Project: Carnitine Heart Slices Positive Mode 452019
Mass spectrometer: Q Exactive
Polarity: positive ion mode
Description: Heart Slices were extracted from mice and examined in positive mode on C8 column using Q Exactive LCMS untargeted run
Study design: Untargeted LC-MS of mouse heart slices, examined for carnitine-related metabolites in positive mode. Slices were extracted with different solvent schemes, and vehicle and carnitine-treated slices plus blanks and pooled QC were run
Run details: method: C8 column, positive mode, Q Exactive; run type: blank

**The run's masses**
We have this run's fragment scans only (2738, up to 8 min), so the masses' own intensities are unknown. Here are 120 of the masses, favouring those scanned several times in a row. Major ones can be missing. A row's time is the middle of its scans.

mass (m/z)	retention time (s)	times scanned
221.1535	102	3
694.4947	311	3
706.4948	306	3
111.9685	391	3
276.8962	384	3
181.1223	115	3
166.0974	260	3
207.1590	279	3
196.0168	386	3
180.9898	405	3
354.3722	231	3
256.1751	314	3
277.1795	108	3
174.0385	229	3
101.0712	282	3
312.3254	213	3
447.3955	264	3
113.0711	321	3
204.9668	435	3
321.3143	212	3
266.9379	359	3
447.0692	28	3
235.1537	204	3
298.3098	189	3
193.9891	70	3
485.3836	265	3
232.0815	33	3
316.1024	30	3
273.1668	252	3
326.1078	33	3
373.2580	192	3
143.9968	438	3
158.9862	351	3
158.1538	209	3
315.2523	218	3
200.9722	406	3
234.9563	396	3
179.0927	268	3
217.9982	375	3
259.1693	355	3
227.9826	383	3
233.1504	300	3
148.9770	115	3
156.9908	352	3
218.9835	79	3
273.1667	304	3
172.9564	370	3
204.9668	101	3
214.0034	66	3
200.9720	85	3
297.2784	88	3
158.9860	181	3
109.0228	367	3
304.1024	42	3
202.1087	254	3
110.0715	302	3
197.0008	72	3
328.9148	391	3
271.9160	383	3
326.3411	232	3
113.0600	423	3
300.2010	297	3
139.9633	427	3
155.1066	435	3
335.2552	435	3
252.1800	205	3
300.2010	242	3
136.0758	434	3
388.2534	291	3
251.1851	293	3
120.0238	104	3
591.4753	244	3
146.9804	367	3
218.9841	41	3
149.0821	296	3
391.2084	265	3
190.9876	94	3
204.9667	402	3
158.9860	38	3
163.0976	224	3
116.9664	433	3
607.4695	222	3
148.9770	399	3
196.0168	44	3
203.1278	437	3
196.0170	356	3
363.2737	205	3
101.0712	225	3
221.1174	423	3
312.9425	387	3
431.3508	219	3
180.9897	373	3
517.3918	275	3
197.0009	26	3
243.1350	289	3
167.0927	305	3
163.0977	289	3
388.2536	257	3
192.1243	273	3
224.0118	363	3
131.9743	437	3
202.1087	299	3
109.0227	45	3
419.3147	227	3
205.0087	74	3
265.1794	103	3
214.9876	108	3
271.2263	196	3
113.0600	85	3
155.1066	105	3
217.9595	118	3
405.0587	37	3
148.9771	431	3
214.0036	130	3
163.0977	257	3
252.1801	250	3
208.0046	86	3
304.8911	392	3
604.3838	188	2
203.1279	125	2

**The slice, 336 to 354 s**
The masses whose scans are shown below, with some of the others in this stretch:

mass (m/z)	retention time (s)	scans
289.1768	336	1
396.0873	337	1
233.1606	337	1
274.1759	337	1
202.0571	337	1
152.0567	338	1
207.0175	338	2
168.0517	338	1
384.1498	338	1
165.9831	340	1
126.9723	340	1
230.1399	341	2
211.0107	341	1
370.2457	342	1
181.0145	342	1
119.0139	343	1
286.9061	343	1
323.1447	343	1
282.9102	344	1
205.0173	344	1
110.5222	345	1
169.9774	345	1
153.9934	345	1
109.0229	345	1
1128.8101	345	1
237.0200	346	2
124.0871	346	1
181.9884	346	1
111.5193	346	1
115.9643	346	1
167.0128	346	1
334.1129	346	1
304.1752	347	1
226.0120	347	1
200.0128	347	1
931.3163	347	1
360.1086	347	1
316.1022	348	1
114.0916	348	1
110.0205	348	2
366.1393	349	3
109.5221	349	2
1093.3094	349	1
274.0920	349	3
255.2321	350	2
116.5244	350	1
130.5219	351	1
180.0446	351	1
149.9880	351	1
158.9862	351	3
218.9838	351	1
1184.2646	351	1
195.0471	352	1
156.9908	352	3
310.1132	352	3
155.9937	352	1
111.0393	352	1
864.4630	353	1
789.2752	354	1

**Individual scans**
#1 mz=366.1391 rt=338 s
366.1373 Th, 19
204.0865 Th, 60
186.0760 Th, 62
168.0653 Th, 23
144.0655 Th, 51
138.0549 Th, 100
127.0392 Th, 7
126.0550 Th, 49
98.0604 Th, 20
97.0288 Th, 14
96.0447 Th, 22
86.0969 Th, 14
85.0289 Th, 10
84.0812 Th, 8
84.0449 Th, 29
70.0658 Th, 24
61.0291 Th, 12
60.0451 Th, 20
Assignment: Composition C14H24NO10+; not identified further. Likely class: Organooxygen compounds.
Annotated peaks:
  366.1373 C14H24NO10+ precursor
  204.0865 C8H14NO5+ loss of C6H10O5
  186.0760 C8H12NO4+ loss of C6H12O6
  168.0653 C8H10NO3+ loss of C6H14O7
  144.0655 C6H10NO3+
  138.0549 C7H8NO2+
  127.0392 C6H7O3+
  126.0550 C6H8NO2+
  98.0604 C5H8NO+
  97.0288 C5H5O2+
  96.0447 C5H6NO+
  86.0969 C5H12N+
  85.0289 C4H5O2+
  84.0812 C5H10N+
  84.0449 C4H6NO+
  70.0658 C4H8N+
  61.0291 C2H5O2+
  60.0451 C2H6NO+

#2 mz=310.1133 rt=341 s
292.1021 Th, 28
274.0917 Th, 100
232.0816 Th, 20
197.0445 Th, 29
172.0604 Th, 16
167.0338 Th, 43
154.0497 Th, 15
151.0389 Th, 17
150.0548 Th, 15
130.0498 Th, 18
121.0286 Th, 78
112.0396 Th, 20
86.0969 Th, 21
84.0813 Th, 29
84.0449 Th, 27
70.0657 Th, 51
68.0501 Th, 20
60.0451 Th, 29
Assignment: Likely N-acetylneuraminate, CC(=O)NC1C(O)CC(O)(C(=O)O)OC1C(O)C(O)CO or a close isomer (C11H19NO9, [M+H]+). Likely class: Organooxygen compounds.
Possible structures for C11H19NO9 [M+H]+ (probability):
  N-acetylneuraminate, CC(=O)NC1C(O)CC(O)(C(=O)O)OC1C(O)C(O)CO, p=34%
  Aceneuramic acid, CC(=O)NC(C(O)CC(=O)C(=O)O)C(O)C(O)C(O)CO, p=6%
  something else, p=60%
Annotated peaks:
  292.1021 C11H18NO8+ loss of H2O
  274.0917 C11H16NO7+ loss of 2 H2O
  232.0816 C9H14NO6+ loss of C2H6O3
  197.0445 C9H9O5+
  172.0604 C7H10NO4+ loss of C4H10O5
  167.0338 C8H7O4+
  154.0497 C7H8NO3+
  151.0389 C8H7O3+
  150.0548 C8H8NO2+
  130.0498 C5H8NO3+ loss of C6H12O6
  121.0286 C7H5O2+
  112.0396 C5H6NO2+ loss of C6H14O7
  86.0969 C5H12N+
  84.0813 C5H10N+
  84.0449 C4H6NO+
  70.0657 C4H8N+
  68.0501 C4H6N+
  60.0451 C2H6NO+

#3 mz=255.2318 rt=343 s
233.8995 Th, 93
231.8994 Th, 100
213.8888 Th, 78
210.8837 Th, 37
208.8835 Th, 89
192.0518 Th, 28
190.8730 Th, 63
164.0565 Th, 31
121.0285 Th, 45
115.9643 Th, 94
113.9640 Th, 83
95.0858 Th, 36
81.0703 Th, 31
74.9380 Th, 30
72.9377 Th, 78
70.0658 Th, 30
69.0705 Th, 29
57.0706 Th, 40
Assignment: Fragments with one fitting formula: 95.0858 C7H11+, 81.0703 C6H9+, 69.0705 C5H9+, 57.0706 C4H9+.

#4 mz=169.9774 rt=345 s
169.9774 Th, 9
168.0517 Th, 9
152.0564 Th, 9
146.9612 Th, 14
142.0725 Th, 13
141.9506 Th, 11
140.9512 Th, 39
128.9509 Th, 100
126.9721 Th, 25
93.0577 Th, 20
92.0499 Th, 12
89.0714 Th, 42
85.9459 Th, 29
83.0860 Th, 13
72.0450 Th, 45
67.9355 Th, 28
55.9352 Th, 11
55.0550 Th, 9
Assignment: Likely inorganic or metal-containing ion.

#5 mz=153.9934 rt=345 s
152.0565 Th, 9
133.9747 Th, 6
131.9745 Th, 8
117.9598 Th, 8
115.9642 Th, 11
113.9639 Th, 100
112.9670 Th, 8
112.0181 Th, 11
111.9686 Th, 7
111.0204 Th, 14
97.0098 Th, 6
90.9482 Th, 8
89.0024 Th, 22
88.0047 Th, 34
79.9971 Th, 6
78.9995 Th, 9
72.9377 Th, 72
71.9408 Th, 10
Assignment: Likely inorganic or metal-containing ion. A better scan would help confirm this.

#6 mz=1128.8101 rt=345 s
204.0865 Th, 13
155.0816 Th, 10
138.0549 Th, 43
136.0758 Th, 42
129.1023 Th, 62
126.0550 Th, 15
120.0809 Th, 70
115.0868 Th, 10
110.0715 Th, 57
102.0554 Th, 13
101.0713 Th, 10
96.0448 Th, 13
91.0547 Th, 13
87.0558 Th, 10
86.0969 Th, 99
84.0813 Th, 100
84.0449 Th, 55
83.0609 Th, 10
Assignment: Fragments with one fitting formula: 155.0816 C7H11N2O2+, 138.0549 C7H8NO2+, 136.0758 C8H10NO+, 129.1023 C6H13N2O+, 126.0550 C6H8NO2+, 120.0809 C8H10N+, 115.0868 C5H11N2O+, 110.0715 C5H8N3+, 102.0554 C4H8NO2+, 101.0713 C4H9N2O+, 96.0448 C5H6NO+, 91.0547 C7H7+, 87.0558 C3H7N2O+, 86.0969 C5H12N+, 84.0813 C5H10N+, 84.0449 C4H6NO+, 83.0609 C4H7N2+. Commonly read as 136.0758 (tyrosine immonium), 120.0809 (phenylalanine immonium), 110.0715 (histidine immonium), though other structures fit.

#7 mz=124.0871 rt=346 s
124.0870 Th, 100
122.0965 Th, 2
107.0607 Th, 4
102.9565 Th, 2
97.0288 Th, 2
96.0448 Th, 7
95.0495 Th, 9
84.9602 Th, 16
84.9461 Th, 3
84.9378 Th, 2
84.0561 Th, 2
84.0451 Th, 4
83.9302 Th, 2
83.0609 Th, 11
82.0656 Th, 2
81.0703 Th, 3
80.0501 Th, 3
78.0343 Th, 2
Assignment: Composition C6H10N3+; not identified further.

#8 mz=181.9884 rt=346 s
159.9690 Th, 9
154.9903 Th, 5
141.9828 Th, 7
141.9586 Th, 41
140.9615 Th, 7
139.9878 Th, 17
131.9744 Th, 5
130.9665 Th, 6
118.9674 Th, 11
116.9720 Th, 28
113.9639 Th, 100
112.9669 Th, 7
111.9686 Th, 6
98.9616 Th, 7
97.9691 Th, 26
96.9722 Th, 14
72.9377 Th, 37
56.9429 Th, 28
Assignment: Likely inorganic or metal-containing ion.

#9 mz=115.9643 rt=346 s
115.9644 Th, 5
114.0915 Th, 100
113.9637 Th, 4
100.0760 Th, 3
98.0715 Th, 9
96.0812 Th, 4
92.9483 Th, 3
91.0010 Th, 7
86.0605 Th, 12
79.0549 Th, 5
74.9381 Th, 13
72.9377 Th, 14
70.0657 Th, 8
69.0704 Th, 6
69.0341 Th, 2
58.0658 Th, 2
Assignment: Unknown.

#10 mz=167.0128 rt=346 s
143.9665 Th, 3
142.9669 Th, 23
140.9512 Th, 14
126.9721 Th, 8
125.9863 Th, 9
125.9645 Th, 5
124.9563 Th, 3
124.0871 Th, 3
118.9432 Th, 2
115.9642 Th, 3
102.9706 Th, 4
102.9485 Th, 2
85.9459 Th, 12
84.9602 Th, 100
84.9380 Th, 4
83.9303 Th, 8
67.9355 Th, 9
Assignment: Likely inorganic or metal-containing ion.

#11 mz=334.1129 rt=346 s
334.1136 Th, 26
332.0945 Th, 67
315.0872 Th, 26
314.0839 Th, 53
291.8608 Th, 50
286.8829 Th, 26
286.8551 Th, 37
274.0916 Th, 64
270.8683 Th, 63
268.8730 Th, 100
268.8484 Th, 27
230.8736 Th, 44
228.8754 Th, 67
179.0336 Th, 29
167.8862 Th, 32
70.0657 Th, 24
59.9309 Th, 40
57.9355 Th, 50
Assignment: Best ion formula, uncertain: C13H20NO9+. Some main peaks are unassigned, so the spectrum may be mixed.

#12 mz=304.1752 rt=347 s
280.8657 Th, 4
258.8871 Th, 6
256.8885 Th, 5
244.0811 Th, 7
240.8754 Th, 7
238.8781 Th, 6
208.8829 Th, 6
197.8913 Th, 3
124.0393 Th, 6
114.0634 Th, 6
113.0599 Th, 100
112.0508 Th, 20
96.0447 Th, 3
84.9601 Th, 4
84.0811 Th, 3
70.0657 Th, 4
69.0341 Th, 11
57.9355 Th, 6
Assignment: Composition C14H26NO6+; not identified further. Likely class: Carboxylic acids and derivatives.
Annotated peaks:
  124.0393 C6H6NO2+
  113.0599 C6H9O2+ loss of C8H17NO4
  69.0341 C4H5O+

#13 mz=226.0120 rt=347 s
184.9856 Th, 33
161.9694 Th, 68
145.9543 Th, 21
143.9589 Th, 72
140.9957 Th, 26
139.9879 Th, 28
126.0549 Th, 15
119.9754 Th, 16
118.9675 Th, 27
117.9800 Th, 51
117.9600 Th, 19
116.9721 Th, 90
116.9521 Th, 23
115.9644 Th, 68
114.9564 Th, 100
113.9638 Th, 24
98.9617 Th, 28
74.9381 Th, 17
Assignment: Likely inorganic or metal-containing ion.

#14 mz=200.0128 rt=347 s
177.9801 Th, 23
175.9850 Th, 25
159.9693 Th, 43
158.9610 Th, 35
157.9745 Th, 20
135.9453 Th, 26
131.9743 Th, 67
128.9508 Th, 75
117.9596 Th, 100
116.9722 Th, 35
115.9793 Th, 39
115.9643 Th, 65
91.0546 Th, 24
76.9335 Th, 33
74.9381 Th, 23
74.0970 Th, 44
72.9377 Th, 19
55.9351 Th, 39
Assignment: Likely inorganic or metal-containing ion.

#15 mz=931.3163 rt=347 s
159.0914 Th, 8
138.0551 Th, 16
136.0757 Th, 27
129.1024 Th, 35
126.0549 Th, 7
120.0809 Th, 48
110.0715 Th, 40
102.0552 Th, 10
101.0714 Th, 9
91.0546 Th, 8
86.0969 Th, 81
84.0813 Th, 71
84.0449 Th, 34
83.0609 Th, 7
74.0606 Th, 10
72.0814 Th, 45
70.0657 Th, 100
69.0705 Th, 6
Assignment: Fragments with one fitting formula: 159.0914 C10H11N2+, 138.0551 C7H8NO2+, 136.0757 C8H10NO+, 129.1024 C6H13N2O+, 126.0549 C6H8NO2+, 120.0809 C8H10N+, 110.0715 C5H8N3+, 102.0552 C4H8NO2+, 101.0714 C4H9N2O+, 91.0546 C7H7+, 86.0969 C5H12N+, 84.0813 C5H10N+, 84.0449 C4H6NO+, 83.0609 C4H7N2+, 74.0606 C3H8NO+, 72.0814 C4H10N+, 70.0657 C4H8N+, 69.0705 C5H9+. Commonly read as 136.0757 (tyrosine immonium), 120.0809 (phenylalanine immonium), 110.0715 (histidine immonium), though other structures fit.

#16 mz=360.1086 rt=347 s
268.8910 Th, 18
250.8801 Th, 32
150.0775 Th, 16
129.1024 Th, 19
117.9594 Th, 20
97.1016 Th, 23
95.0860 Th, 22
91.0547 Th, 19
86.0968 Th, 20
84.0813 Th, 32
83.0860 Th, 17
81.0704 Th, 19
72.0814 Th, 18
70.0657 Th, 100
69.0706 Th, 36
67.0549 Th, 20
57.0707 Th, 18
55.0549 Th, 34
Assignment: Fragments with one fitting formula: 150.0775 C6H8N5+, 129.1024 C6H13N2O+, 97.1016 C7H13+, 95.0860 C7H11+, 91.0547 C7H7+, 86.0968 C5H12N+, 84.0813 C5H10N+, 83.0860 C6H11+, 81.0704 C6H9+, 72.0814 C4H10N+, 70.0657 C4H8N+, 69.0706 C5H9+, 67.0549 C5H7+, 55.0549 C4H7+. Commonly read as 91.0547 (benzyl or tropylium), 86.0968 (leucine or isoleucine immonium), 84.0813 (lysine or pipecolate immonium), though other structures fit. Formula candidates: C19H14N5O3+, score 0.20; C18H18NO7+, score 0.11.

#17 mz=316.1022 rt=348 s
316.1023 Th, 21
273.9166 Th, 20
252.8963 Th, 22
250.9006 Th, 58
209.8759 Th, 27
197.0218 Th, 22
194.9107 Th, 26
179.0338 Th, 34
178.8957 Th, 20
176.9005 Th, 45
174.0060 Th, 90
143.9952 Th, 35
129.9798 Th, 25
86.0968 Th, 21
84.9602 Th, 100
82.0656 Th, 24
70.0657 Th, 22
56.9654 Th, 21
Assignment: Best ion formula, uncertain: C14H22NO3S2+. This spectrum alone may not be enough to confirm it. Some main peaks are unassigned, so the spectrum may be mixed.

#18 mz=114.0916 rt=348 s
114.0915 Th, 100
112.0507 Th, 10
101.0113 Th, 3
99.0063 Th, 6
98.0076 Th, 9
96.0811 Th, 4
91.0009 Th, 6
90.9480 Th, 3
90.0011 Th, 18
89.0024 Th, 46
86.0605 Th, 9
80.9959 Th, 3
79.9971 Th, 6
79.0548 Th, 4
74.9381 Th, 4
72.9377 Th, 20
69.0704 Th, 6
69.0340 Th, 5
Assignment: Best ion formula, uncertain: C6H12NO+. A better scan would help confirm this.

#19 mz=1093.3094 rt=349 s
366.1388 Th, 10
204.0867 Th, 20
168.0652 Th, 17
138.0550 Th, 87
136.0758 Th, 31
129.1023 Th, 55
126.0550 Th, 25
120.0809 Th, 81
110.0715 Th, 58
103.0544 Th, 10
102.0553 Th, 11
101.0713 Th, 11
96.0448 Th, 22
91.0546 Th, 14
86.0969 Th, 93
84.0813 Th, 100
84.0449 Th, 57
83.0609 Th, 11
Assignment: Fragments with one fitting formula: 138.0550 C7H8NO2+, 136.0758 C8H10NO+, 129.1023 C6H13N2O+, 126.0550 C6H8NO2+, 120.0809 C8H10N+, 110.0715 C5H8N3+, 103.0544 C8H7+, 102.0553 C4H8NO2+, 101.0713 C4H9N2O+, 96.0448 C5H6NO+, 91.0546 C7H7+, 86.0969 C5H12N+, 84.0813 C5H10N+, 84.0449 C4H6NO+, 83.0609 C4H7N2+. Commonly read as 136.0758 (tyrosine immonium), 120.0809 (phenylalanine immonium), 110.0715 (histidine immonium), though other structures fit.

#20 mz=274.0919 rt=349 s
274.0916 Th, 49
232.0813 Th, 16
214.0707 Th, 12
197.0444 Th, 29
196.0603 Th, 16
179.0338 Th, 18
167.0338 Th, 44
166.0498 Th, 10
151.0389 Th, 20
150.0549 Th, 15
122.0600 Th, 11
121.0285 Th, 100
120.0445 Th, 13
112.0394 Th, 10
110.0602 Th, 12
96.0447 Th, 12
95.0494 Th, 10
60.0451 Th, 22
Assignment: Composition C11H16NO7+; not identified further. Likely class: Organooxygen compounds.
Annotated peaks:
  274.0916 C11H16NO7+ precursor
  232.0813 C9H14NO6+ loss of C2H2O
  214.0707 C9H12NO5+ loss of C2H4O2
  197.0444 C9H9O5+ loss of C2H7NO2
  196.0603 C9H10NO4+ loss of C2H6O3
  179.0338 C9H7O4+
  167.0338 C8H7O4+ loss of C3H9NO3
  166.0498 C8H8NO3+ loss of C3H8O4
  151.0389 C8H7O3+ loss of C3H9NO4
  150.0549 C8H8NO2+ loss of C3H8O5
  122.0600 C7H8NO+ loss of C4H8O6
  121.0285 C7H5O2+ loss of C4H11NO5
  120.0445 C7H6NO+ loss of C4H10O6
  112.0394 C5H6NO2+ loss of C6H10O5
  110.0602 C6H8NO+ loss of C5H8O6
  96.0447 C5H6NO+ loss of C6H10O6
  95.0494 C6H7O+ loss of C5H9NO6
  60.0451 C2H6NO+

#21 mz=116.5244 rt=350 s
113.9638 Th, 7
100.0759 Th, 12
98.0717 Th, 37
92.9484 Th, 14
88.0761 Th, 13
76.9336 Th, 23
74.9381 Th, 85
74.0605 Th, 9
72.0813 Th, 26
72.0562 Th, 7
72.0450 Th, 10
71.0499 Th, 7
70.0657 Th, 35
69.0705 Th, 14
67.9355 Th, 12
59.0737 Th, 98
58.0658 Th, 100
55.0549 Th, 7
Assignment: Not annotated.

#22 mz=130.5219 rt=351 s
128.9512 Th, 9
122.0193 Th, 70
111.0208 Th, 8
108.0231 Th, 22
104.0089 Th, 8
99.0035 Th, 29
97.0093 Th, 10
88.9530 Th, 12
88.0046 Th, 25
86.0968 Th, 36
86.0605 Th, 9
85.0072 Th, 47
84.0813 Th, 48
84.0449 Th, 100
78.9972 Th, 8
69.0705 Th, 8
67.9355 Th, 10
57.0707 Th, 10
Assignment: Not annotated.

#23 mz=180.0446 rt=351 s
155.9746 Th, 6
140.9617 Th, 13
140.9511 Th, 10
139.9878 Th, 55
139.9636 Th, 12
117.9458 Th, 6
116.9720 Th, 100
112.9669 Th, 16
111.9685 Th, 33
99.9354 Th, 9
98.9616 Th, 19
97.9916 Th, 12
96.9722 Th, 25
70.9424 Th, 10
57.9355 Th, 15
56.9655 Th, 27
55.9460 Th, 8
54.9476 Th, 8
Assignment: Likely inorganic or metal-containing ion. A better scan would help confirm this.

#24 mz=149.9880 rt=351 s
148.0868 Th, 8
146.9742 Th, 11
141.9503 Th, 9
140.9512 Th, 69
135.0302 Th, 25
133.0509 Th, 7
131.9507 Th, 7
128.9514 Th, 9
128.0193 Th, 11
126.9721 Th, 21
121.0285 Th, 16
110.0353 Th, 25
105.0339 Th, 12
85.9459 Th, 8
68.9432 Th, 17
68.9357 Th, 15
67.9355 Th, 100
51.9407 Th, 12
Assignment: Likely inorganic or metal-containing ion. A better scan would help confirm this.

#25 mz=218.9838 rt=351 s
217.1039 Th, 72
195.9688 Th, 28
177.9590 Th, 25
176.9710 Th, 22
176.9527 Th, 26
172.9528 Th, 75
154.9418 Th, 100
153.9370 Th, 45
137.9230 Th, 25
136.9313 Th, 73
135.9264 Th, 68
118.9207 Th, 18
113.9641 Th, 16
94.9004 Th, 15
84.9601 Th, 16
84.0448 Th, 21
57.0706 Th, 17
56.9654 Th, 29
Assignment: Likely inorganic or metal-containing ion. A better scan would help confirm this.

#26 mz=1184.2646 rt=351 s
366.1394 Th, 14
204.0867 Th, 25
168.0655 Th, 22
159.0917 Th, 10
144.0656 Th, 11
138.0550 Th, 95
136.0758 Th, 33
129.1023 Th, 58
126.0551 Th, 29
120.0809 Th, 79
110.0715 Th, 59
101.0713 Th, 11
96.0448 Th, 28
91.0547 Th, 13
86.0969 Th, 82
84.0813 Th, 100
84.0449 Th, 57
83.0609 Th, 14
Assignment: Fragments with one fitting formula: 168.0655 C8H10NO3+, 159.0917 C10H11N2+, 144.0656 C6H10NO3+, 138.0550 C7H8NO2+, 136.0758 C8H10NO+, 129.1023 C6H13N2O+, 126.0551 C6H8NO2+, 120.0809 C8H10N+, 110.0715 C5H8N3+, 101.0713 C4H9N2O+, 96.0448 C5H6NO+, 91.0547 C7H7+, 86.0969 C5H12N+, 84.0813 C5H10N+, 84.0449 C4H6NO+, 83.0609 C4H7N2+. Commonly read as 136.0758 (tyrosine immonium), 120.0809 (phenylalanine immonium), 110.0715 (histidine immonium), though other structures fit.

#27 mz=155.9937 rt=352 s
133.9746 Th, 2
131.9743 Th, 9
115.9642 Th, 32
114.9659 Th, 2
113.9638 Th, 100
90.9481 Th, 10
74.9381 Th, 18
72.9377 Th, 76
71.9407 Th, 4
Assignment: Likely inorganic or metal-containing ion.

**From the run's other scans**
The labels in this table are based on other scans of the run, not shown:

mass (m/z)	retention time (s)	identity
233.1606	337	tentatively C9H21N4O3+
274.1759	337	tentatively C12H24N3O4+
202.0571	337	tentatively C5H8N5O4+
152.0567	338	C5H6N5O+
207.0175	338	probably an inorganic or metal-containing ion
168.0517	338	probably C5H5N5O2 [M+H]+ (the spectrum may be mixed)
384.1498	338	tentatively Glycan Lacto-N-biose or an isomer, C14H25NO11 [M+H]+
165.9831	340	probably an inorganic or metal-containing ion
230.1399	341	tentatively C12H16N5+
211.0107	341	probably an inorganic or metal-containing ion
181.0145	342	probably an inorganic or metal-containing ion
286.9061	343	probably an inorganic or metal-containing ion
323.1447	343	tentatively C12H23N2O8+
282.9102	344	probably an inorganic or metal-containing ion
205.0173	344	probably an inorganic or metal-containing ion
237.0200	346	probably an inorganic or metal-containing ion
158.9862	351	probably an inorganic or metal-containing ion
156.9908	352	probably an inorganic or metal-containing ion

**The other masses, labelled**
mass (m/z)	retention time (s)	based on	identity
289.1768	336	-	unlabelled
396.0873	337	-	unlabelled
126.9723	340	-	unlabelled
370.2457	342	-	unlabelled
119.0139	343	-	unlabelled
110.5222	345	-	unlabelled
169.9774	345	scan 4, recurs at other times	probably an inorganic or metal-containing ion (perhaps background, or a peak's tail)
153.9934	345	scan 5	probably an inorganic or metal-containing ion
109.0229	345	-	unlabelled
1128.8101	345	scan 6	unlabelled
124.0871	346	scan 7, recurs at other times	probably C6H10N3+ (perhaps background, or a peak's tail)
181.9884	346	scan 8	probably an inorganic or metal-containing ion
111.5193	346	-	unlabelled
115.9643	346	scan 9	unlabelled
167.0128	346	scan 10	probably an inorganic or metal-containing ion
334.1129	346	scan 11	tentatively C13H20NO9+ (the spectrum may be mixed)
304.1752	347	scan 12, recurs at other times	C14H26NO6+ (perhaps background, or a peak's tail)
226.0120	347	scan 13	probably an inorganic or metal-containing ion
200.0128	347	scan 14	probably an inorganic or metal-containing ion
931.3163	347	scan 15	unlabelled
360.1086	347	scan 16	unlabelled
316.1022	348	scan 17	tentatively C14H22NO3S2+ (the spectrum may be mixed)
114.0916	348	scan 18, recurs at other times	tentatively C6H12NO+ (perhaps background, or a peak's tail)
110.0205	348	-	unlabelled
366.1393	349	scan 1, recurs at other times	C14H24NO10+ (perhaps background, or a peak's tail)
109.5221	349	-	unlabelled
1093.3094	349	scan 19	unlabelled
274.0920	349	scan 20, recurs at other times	C11H16NO7+ (perhaps background, or a peak's tail)
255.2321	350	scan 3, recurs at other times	unlabelled (perhaps background, or a peak's tail)
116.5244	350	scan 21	unlabelled
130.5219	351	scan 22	unlabelled
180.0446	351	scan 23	probably an inorganic or metal-containing ion
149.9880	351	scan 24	probably an inorganic or metal-containing ion
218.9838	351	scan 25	probably an inorganic or metal-containing ion
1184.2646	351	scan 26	unlabelled
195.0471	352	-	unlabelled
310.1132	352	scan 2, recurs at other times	likely N-acetylneuraminate or an isomer, C11H19NO9 [M+H]+ (perhaps background, or a peak's tail)
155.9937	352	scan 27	probably an inorganic or metal-containing ion
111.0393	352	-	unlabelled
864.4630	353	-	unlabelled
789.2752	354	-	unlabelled